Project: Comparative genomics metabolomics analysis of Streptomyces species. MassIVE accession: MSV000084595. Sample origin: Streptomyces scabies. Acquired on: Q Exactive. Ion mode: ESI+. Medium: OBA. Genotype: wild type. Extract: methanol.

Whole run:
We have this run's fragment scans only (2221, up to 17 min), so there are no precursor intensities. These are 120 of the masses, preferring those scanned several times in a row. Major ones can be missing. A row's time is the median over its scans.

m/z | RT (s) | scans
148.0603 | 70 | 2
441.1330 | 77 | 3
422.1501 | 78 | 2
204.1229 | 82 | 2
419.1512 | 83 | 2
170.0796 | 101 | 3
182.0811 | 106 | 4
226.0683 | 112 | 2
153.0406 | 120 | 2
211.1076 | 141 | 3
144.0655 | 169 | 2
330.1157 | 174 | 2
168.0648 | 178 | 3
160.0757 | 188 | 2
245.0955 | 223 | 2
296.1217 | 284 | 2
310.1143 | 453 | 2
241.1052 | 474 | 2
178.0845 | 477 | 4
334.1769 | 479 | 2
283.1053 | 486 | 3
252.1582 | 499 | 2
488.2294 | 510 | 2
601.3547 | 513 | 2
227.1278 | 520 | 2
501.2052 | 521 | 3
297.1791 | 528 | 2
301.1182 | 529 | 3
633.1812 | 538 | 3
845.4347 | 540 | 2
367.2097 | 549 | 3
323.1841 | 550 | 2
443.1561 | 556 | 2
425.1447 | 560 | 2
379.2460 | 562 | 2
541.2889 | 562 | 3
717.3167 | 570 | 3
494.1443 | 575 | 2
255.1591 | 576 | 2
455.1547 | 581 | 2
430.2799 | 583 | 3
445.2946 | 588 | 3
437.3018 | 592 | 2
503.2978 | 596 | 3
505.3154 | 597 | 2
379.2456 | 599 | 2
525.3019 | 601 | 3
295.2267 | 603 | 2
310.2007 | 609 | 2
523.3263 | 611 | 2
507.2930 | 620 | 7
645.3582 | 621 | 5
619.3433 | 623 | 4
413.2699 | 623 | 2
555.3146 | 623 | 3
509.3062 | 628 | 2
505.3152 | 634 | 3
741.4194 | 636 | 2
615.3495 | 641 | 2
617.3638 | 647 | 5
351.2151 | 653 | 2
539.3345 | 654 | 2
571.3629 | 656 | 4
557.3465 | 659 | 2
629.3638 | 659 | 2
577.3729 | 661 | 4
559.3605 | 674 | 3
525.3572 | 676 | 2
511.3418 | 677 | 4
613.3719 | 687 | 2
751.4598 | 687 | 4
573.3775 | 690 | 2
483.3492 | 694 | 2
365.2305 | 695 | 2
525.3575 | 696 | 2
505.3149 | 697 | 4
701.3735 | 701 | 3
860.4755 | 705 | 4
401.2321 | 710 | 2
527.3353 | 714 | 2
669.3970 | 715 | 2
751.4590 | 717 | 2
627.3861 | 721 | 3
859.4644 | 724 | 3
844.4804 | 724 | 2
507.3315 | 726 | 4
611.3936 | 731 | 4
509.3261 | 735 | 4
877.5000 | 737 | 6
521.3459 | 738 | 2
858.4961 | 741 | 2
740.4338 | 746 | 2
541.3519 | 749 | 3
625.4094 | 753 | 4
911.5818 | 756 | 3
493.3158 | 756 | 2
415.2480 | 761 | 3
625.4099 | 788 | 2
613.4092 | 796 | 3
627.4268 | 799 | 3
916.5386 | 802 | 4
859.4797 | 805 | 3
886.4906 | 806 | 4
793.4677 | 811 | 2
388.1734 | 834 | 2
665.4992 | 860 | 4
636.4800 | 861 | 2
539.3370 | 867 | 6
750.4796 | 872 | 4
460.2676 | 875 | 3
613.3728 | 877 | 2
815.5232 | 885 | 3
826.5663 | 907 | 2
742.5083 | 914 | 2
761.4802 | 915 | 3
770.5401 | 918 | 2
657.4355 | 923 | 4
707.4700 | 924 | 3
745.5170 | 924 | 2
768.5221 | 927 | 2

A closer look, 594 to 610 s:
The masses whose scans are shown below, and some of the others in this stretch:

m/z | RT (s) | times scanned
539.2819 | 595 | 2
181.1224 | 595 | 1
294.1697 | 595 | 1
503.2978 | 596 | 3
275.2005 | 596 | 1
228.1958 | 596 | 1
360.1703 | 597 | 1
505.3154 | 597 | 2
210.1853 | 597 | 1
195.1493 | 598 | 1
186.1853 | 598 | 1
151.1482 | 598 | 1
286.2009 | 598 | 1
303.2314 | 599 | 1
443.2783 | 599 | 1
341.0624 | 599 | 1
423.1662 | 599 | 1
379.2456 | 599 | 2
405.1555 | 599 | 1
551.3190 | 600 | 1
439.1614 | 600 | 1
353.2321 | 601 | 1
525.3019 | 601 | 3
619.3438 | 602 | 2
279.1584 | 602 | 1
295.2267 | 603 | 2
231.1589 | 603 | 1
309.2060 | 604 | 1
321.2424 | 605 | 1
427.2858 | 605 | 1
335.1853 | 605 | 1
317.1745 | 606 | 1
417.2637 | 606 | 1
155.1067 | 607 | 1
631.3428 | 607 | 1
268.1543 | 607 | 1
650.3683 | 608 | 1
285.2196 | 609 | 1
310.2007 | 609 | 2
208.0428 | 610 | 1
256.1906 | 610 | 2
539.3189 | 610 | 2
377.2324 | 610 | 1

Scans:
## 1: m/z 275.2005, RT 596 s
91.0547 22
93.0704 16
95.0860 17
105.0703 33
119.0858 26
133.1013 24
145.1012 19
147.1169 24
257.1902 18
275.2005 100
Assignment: Composition C18H27O2+; not identified further. Likely class: Fatty Acyls.
Fragment ions: 91.0547 C7H7+; 93.0704 C7H9+; 95.0860 C7H11+; 105.0703 C8H9+; 119.0858 C9H11+; 133.1013 C10H13+; 145.1012 C11H13+; 147.1169 C11H15+; 257.1902 C18H25O+ (loss of H2O); 275.2005 C18H27O2+ precursor

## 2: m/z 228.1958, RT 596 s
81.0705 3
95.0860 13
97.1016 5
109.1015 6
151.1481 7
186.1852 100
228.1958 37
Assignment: C13H26NO2+; most likely C13H25NO2 as [M+H]+. No structure assigned.
Possible structures for C13H25NO2 [M+H]+ (probability): N-(9-methyl-8-oxodecyl)acetamide, CC(=O)NCCCCCCCC(=O)C(C)C (14%); N-(10-oxoundecyl)acetamide, CC(=O)CCCCCCCCCNC(C)=O (13%); CCCC(O)CC1CCCC(CC(C)=O)N1 (12%); N-(8-oxoundecyl)acetamide, CCCC(=O)CCCCCCCNC(C)=O (4%); something else (57%)
Fragment ions: 95.0860 C7H11+; 97.1016 C7H13+; 109.1015 C8H13+; 151.1481 C11H19+ (loss of C2H7NO2); 186.1852 C11H24NO+ (loss of C2H2O); 228.1958 C13H26NO2+ precursor

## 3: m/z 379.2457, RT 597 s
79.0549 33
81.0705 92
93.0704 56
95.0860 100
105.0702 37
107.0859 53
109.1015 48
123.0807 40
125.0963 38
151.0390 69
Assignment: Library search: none. No formula scored well. By mass alone: 151.0390 C8H7O3+, 125.0963 C8H13O+, 123.0807 C8H11O+, 109.1015 C8H13+, 107.0859 C8H11+, 105.0702 C8H9+, 95.0860 C7H11+, 93.0704 C7H9+.

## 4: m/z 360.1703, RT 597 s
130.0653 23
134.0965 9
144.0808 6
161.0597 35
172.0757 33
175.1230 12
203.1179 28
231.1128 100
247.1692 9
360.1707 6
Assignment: C22H22N3O2+; most likely C22H21N3O2 as [M+H]+. No structure assigned.
Fragment ions: 130.0653 C9H8N+; 134.0965 C9H12N+; 144.0808 C10H10N+; 161.0597 C10H9O2+; 172.0757 C11H10NO+; 175.1230 C11H15N2+; 203.1179 C12H15N2O+; 231.1128 C13H15N2O2+; 360.1707 C22H22N3O2+ precursor

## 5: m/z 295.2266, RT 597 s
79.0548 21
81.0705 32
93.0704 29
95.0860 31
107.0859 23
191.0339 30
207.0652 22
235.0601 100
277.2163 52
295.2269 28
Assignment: Composition C18H31O3+; not identified further.
Fragment ions: 79.0548 C6H7+; 81.0705 C6H9+; 93.0704 C7H9+; 95.0860 C7H11+; 107.0859 C8H11+; 277.2163 C18H29O2+ (loss of H2O); 295.2269 C18H31O3+ precursor

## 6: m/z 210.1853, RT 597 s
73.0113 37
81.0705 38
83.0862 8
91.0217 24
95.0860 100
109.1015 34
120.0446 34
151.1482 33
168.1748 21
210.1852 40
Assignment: Composition C13H24NO+; not identified further.
Fragment ions: 81.0705 C6H9+; 83.0862 C6H11+; 95.0860 C7H11+; 109.1015 C8H13+; 151.1482 C11H19+ (loss of C2H5NO); 168.1748 C11H22N+ (loss of C2H2O); 210.1852 C13H24NO+ precursor

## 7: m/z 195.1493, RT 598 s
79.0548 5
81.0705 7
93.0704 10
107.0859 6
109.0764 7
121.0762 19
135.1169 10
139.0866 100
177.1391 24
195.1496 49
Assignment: Composition C11H19N2O+; not identified further. Likely class: Diazines.
Fragment ions: 79.0548 C6H7+; 81.0705 C6H9+; 93.0704 C7H9+; 107.0859 C8H11+ (loss of C3H8N2O); 109.0764 C6H9N2+ (loss of C5H10O); 121.0762 C7H9N2+ (loss of C4H10O); 135.1169 C10H15+ (loss of CH4N2O); 139.0866 C7H11N2O+ (loss of C4H8); 177.1391 C11H17N2+ (loss of H2O); 195.1496 C11H19N2O+ precursor

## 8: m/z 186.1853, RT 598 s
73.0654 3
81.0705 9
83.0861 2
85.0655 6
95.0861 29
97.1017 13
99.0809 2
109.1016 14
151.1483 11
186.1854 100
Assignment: Composition C11H24NO+; not identified further.
Fragment ions: 73.0654 C4H9O+; 81.0705 C6H9+; 83.0861 C6H11+; 85.0655 C5H9O+; 95.0861 C7H11+; 97.1017 C7H13+ (loss of C4H11NO); 99.0809 C6H11O+ (loss of C5H13N); 109.1016 C8H13+; 151.1483 C11H19+ (loss of H2O + NH3); 186.1854 C11H24NO+ precursor

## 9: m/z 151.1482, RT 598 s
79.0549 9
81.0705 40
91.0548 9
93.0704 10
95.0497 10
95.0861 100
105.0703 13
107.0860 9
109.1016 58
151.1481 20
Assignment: Composition C11H19+; not identified further.
Fragment ions: 79.0549 C6H7+ (loss of C5H12); 81.0705 C6H9+ (loss of C5H10); 93.0704 C7H9+ (loss of C4H10); 95.0861 C7H11+ (loss of C4H8); 107.0860 C8H11+ (loss of C3H8); 109.1016 C8H13+ (loss of C3H6); 151.1481 C11H19+ precursor

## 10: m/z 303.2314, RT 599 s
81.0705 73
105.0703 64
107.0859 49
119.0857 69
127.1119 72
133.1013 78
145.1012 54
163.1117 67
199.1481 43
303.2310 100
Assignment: Composition C20H31O2+; not identified further.
Fragment ions: 81.0705 C6H9+; 105.0703 C8H9+; 107.0859 C8H11+; 119.0857 C9H11+; 127.1119 C8H15O+; 133.1013 C10H13+; 145.1012 C11H13+; 163.1117 C11H15O+; 199.1481 C15H19+; 303.2310 C20H31O2+ precursor

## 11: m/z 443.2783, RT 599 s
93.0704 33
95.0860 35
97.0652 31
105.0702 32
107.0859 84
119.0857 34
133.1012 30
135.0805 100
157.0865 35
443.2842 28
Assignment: Composition C27H39O5+; not identified further.
Fragment ions: 93.0704 C7H9+; 95.0860 C7H11+; 97.0652 C6H9O+; 105.0702 C8H9+; 107.0859 C8H11+; 119.0857 C9H11+; 133.1012 C10H13+; 135.0805 C9H11O+; 157.0865 C8H13O3+; 443.2842 C27H39O5+ precursor

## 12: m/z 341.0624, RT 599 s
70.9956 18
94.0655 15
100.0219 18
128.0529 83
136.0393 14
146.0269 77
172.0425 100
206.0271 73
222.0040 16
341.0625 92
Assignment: C14H17N2O4S2+; most likely C14H16N2O4S2 as [M+H]+. No structure assigned. Likely class: Carboxylic acids and derivatives.
Fragment ions: 70.9956 C3H3S+; 94.0655 C6H8N+; 100.0219 C4H6NS+; 128.0529 C6H10NS+; 136.0393 C7H6NO2+; 146.0269 C5H8NO2S+; 172.0425 C7H10NO2S+; 206.0271 C10H8NO2S+; 222.0040 C10H8NOS2+; 341.0625 C14H17N2O4S2+ precursor

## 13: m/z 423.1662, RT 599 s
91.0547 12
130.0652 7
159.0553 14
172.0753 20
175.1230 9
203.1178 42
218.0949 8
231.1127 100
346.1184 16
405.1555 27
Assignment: C22H23N4O5+; most likely C22H22N4O5 as [M+H]+. No structure assigned. Likely class: Carboxylic acids and derivatives.
Possible structures for C22H22N4O5 [M+H]+ (probability): Thaxtomin B, CN1C(=O)C(O)(Cc2ccccc2)N(C)C(=O)C1Cc1c[nH]c2cccc([N+](=O)[O-])c12 (14%); something else (86%)
Fragment ions: 91.0547 C7H7+; 130.0652 C9H8N+; 159.0553 C9H7N2O+; 172.0753 C11H10NO+; 175.1230 C11H15N2+; 203.1178 C12H15N2O+; 231.1127 C13H15N2O2+; 346.1184 C20H16N3O3+ (loss of C2H7NO2); 405.1555 C22H21N4O4+ (loss of H2O)

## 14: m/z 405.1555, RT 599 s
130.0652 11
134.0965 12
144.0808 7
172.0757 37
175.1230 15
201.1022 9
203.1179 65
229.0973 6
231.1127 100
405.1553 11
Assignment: Comes out with scan 13, and the two masses fit one molecule, C22H22N4O5, as [M+H]+ there and [M+H-H2O]+ here. So this ion is probably C22H21N4O4+.
Fragment ions: 130.0652 C9H8N+; 134.0965 C9H12N+; 144.0808 C10H10N+; 172.0757 C11H10NO+; 175.1230 C11H15N2+; 201.1022 C12H13N2O+; 203.1179 C12H15N2O+; 229.0973 C13H13N2O2+; 231.1127 C13H15N2O2+; 405.1553 C22H21N4O4+ precursor

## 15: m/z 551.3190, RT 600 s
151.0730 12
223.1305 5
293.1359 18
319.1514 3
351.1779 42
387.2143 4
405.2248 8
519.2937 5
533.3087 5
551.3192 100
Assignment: C28H48NaO9+; most likely C28H48O9 as [M+Na]+. No structure assigned.
Fragment ions: 151.0730 C7H12NaO2+; 223.1305 C11H20NaO3+; 293.1359 C14H22NaO5+; 319.1514 C16H24NaO5+; 351.1779 C17H28NaO6+; 387.2143 C21H32NaO5+; 405.2248 C21H34NaO6+; 519.2937 C27H44NaO8+ (loss of CH4O); 533.3087 C28H46NaO8+ (loss of H2O); 551.3192 C28H48NaO9+ precursor

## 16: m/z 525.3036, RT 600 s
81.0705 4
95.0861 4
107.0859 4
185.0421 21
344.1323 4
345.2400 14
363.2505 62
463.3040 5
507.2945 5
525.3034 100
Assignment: C26H46NaO9+; most likely C26H46O9 as [M+Na]+. No structure assigned.
Fragment ions: 81.0705 C6H9+; 95.0861 C7H11+; 107.0859 C8H11+; 185.0421 C6H10NaO5+; 345.2400 C20H34NaO3+; 363.2505 C20H36NaO4+; 463.3040 C25H44NaO6+ (loss of CH2O3); 507.2945 C26H44NaO8+ (loss of H2O); 525.3034 C26H46NaO9+ precursor

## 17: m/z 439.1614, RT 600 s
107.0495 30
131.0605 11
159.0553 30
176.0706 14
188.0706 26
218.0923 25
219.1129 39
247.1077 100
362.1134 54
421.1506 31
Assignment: [M+H]+ of C22H22N4O6; a weak lead is O-thaxtomin A, CN1C(=O)C(O)(Cc2ccccc2O)N(C)C(=O)C1Cc1c[nH]c2cccc([N+](=O)[O-])c12 or something close to it.
Fragment ions: 107.0495 C7H7O+; 131.0605 C8H7N2+; 159.0553 C9H7N2O+; 176.0706 C10H10NO2+; 188.0706 C11H10NO2+; 218.0923 C11H12N3O2+; 219.1129 C12H15N2O2+; 247.1077 C13H15N2O3+; 362.1134 C20H16N3O4+ (loss of C2H7NO2); 421.1506 C22H21N4O5+ (loss of H2O)

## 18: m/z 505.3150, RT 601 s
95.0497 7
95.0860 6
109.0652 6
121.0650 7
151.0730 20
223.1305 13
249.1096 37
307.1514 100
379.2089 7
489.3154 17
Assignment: Best ion formula, uncertain: C29H45O7+. This scan alone may not settle the call.

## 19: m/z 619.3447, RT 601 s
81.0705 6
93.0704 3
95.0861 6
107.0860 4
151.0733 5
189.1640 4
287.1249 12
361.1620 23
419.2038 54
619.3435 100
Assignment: C32H52NaO10+; most likely C32H52O10 as [M+Na]+. No structure assigned.
Fragment ions: 81.0705 C6H9+; 93.0704 C7H9+; 95.0861 C7H11+; 107.0860 C8H11+; 151.0733 C7H12NaO2+; 189.1640 C14H21+; 287.1249 C15H20NaO4+; 361.1620 C18H26NaO6+; 419.2038 C21H32NaO7+; 619.3435 C32H52NaO10+ precursor

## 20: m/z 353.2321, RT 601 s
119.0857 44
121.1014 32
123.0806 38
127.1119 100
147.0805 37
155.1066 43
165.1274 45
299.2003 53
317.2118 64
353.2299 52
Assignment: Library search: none. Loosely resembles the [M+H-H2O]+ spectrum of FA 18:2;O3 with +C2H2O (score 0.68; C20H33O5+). Ranked ion formulas (unconfirmed): C20H33O5+, score 0.88. Under C20H33O5+: assigned ions: 317.2118 C20H29O3+, 299.2003 C20H27O2+, 165.1274 C11H17O+, 155.1066 C9H15O2+, 147.0805 C10H11O+, 127.1119 C8H15O+, 123.0806 C8H11O+, 121.1014 C9H13+, 119.0857 C9H11+. Neutral losses: 2 H2O to 317.2118, 3 H2O to 299.2003.

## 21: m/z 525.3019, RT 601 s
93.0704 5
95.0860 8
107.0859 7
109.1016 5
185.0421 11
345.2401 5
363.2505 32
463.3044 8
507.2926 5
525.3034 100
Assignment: Best ion formula, uncertain: C26H46NaO9+. This ion alone may not settle the call.
Fragment ions: 93.0704 C7H9+; 95.0860 C7H11+; 107.0859 C8H11+; 109.1016 C8H13+; 185.0421 C6H10NaO5+; 345.2401 C20H34NaO3+; 363.2505 C20H36NaO4+; 463.3044 C25H44NaO6+ (loss of CH2O3); 507.2926 C26H44NaO8+ (loss of H2O); 525.3034 C26H46NaO9+ precursor

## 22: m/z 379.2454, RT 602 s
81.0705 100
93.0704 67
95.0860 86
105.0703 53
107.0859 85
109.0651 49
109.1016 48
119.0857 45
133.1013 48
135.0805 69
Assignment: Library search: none. No formula scored well. By mass alone: 135.0805 C9H11O+, 133.1013 C10H13+, 119.0857 C9H11+, 109.1016 C8H13+, 109.0651 C7H9O+, 107.0859 C8H11+, 105.0703 C8H9+, 95.0860 C7H11+, 93.0704 C7H9+.

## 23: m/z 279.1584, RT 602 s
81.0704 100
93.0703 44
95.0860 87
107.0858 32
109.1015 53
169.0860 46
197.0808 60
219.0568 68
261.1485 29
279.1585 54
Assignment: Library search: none. No formula scored well. Neutral losses: H2O to 261.1485. By mass alone: 109.1015 C8H13+, 107.0858 C8H11+, 95.0860 C7H11+, 93.0703 C7H9+, 81.0704 C6H9+.

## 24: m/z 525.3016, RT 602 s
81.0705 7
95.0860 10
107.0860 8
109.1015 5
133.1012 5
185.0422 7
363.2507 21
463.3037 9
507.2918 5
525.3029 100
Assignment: Best ion formula, uncertain: C26H46NaO9+. This ion alone may not settle the call.
Fragment ions: 81.0705 C6H9+; 95.0860 C7H11+; 107.0860 C8H11+; 109.1015 C8H13+; 133.1012 C10H13+; 185.0422 C6H10NaO5+; 363.2507 C20H36NaO4+; 463.3037 C25H44NaO6+ (loss of CH2O3); 525.3029 C26H46NaO9+ precursor

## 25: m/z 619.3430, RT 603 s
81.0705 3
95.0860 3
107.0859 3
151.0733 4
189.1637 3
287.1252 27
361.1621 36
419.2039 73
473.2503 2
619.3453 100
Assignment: C32H52NaO10+; most likely C32H52O10 as [M+Na]+. No structure assigned.
Fragment ions: 95.0860 C7H11+; 151.0733 C7H12NaO2+; 189.1637 C14H21+; 287.1252 C15H20NaO4+; 361.1621 C18H26NaO6+; 419.2039 C21H32NaO7+; 619.3453 C32H52NaO10+ precursor

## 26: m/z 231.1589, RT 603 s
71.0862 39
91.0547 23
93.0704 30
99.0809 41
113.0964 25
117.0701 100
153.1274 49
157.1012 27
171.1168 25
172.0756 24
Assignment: C12H23O4+; most likely C12H22O4 as [M+H]+. No structure assigned.
Fragment ions: 71.0862 C5H11+; 91.0547 C7H7+; 93.0704 C7H9+; 99.0809 C6H11O+; 113.0964 C7H13O+; 117.0701 C9H9+; 153.1274 C10H17O+ (loss of C2H6O3)

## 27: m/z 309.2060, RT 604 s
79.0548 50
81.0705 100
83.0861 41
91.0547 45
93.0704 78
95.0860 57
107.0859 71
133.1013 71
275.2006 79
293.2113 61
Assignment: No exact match. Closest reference: FA 18:2;O3 ([M+H-2H2O]+ 293.2111), shifted by +15.9949 (+O). Ion formula C18H29O4+. Reads as an extra oxygen (hydroxylated or oxidized form). The formula is firmer than the structure.
Fragment ions: 79.0548 C6H7+; 81.0705 C6H9+; 83.0861 C6H11+; 91.0547 C7H7+; 93.0704 C7H9+; 95.0860 C7H11+; 107.0859 C8H11+; 133.1013 C10H13+

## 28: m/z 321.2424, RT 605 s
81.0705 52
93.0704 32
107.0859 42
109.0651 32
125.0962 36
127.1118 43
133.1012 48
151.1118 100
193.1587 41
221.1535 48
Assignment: The ion is best explained as C20H33O3+.
Fragment ions: 81.0705 C6H9+; 93.0704 C7H9+; 107.0859 C8H11+; 109.0651 C7H9O+; 125.0962 C8H13O+; 127.1118 C8H15O+; 133.1012 C10H13+; 151.1118 C10H15O+; 193.1587 C13H21O+; 221.1535 C14H21O2+

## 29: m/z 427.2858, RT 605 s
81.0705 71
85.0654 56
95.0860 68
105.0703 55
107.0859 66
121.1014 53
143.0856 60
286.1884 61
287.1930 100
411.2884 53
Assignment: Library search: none. No formula scored well. By mass alone: 143.0856 C11H11+, 121.1014 C9H13+, 107.0859 C8H11+, 105.0703 C8H9+, 95.0860 C7H11+, 85.0654 C5H9O+.

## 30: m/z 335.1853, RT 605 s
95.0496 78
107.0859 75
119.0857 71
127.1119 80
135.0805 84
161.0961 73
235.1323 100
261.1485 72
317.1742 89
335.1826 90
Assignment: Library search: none. No formula scored well. Neutral losses: H2O to 317.1742. By mass alone: 161.0961 C11H13O+, 135.0805 C9H11O+, 127.1119 C8H15O+, 119.0857 C9H11+, 107.0859 C8H11+, 95.0496 C6H7O+.

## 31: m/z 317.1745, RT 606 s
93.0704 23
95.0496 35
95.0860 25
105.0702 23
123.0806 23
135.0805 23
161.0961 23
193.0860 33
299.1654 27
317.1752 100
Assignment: Composition C19H25O4+; not identified further.
Fragment ions: 93.0704 C7H9+; 95.0496 C6H7O+; 95.0860 C7H11+; 105.0702 C8H9+; 123.0806 C8H11O+; 135.0805 C9H11O+; 161.0961 C11H13O+; 193.0860 C11H13O3+; 299.1654 C19H23O3+ (loss of H2O); 317.1752 C19H25O4+ precursor

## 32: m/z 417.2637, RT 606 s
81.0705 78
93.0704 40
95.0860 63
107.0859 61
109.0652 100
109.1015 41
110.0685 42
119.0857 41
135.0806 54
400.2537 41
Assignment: Composition C25H37O5+; not identified further.
Fragment ions: 81.0705 C6H9+; 93.0704 C7H9+; 95.0860 C7H11+; 107.0859 C8H11+; 109.0652 C7H9O+; 109.1015 C8H13+; 119.0857 C9H11+; 135.0806 C9H11O+

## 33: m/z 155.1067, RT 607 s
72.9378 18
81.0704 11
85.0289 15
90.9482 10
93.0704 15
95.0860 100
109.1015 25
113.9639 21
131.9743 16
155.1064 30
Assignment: Composition C9H15O2+; not identified further.
Fragment ions: 81.0704 C6H9+ (loss of C3H6O2); 85.0289 C4H5O2+ (loss of C5H10); 93.0704 C7H9+ (loss of C2H6O2); 95.0860 C7H11+ (loss of C2H4O2); 109.1015 C8H13+ (loss of CH2O2); 155.1064 C9H15O2+ precursor

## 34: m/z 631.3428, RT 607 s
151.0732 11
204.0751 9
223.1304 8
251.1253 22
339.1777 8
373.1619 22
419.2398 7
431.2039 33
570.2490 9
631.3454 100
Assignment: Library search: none. No formula scored well.

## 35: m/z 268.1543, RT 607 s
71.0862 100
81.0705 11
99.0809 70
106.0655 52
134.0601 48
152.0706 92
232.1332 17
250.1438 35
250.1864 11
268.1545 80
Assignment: C14H22NO4+; most likely C14H21NO4 as [M+H]+. No structure assigned.
Fragment ions: 71.0862 C5H11+; 81.0705 C6H9+; 99.0809 C6H11O+; 106.0655 C7H8N+; 134.0601 C8H8NO+; 152.0706 C8H10NO2+; 232.1332 C14H18NO2+ (loss of 2 H2O); 250.1438 C14H20NO3+ (loss of H2O); 268.1545 C14H22NO4+ precursor

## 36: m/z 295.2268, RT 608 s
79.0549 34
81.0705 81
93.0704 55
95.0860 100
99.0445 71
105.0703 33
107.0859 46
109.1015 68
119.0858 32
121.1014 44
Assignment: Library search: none. No formula scored well. By mass alone: 121.1014 C9H13+, 119.0858 C9H11+, 109.1015 C8H13+, 107.0859 C8H11+, 105.0703 C8H9+, 99.0445 C5H7O2+, 95.0860 C7H11+, 93.0704 C7H9+.

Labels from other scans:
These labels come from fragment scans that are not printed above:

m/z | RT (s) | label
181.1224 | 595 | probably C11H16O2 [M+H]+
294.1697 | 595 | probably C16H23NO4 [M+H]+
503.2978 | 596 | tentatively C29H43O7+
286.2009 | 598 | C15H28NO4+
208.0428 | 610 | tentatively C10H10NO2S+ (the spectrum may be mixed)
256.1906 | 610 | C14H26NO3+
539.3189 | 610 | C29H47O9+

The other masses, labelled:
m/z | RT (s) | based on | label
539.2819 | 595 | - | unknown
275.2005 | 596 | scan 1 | C18H27O2+
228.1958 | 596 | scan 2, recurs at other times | probably C13H25NO2 [M+H]+ (perhaps background, or a peak's tail)
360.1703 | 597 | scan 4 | probably C22H21N3O2 [M+H]+
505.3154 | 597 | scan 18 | tentatively C29H45O7+
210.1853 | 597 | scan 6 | C13H24NO+
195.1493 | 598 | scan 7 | C11H19N2O+
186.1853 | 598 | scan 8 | C11H24NO+
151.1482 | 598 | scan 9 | C11H19+
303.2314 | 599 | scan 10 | C20H31O2+
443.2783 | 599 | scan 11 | C27H39O5+
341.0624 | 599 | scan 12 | probably C14H16N2O4S2 [M+H]+
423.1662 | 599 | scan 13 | probably C22H22N4O5 [M+H]+
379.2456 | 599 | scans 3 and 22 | unknown
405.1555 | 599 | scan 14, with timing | probably [M+H-H2O]+ of the molecule that gives 423.1662 (C22H22N4O5)
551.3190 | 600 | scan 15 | probably C28H48O9 [M+Na]+
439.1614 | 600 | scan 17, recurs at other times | tentatively O-thaxtomin A or an isomer, C22H22N4O6 [M+H]+ (perhaps background, or a peak's tail)
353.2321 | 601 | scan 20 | unknown
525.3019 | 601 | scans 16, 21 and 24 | probably C26H46O9 [M+Na]+
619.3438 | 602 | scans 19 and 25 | probably C32H52O10 [M+Na]+
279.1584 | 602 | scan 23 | unknown
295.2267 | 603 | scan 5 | C18H31O3+
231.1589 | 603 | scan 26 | probably C12H22O4 [M+H]+
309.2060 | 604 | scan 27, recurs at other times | C18H29O4+ (perhaps background, or a peak's tail)
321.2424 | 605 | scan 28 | C20H33O3+
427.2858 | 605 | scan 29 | unknown
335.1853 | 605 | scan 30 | unknown
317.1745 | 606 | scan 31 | C19H25O4+
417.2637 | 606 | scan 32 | C25H37O5+
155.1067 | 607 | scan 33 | C9H15O2+
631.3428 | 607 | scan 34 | unknown
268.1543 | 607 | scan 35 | probably C14H21NO4 [M+H]+
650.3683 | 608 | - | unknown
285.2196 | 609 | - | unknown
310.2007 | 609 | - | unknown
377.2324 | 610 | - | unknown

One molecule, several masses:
- At 599 s, 2 masses probably come from one molecule, C22H22N4O5: 423.1662 [M+H]+ and 405.1555 [M+H-H2O]+.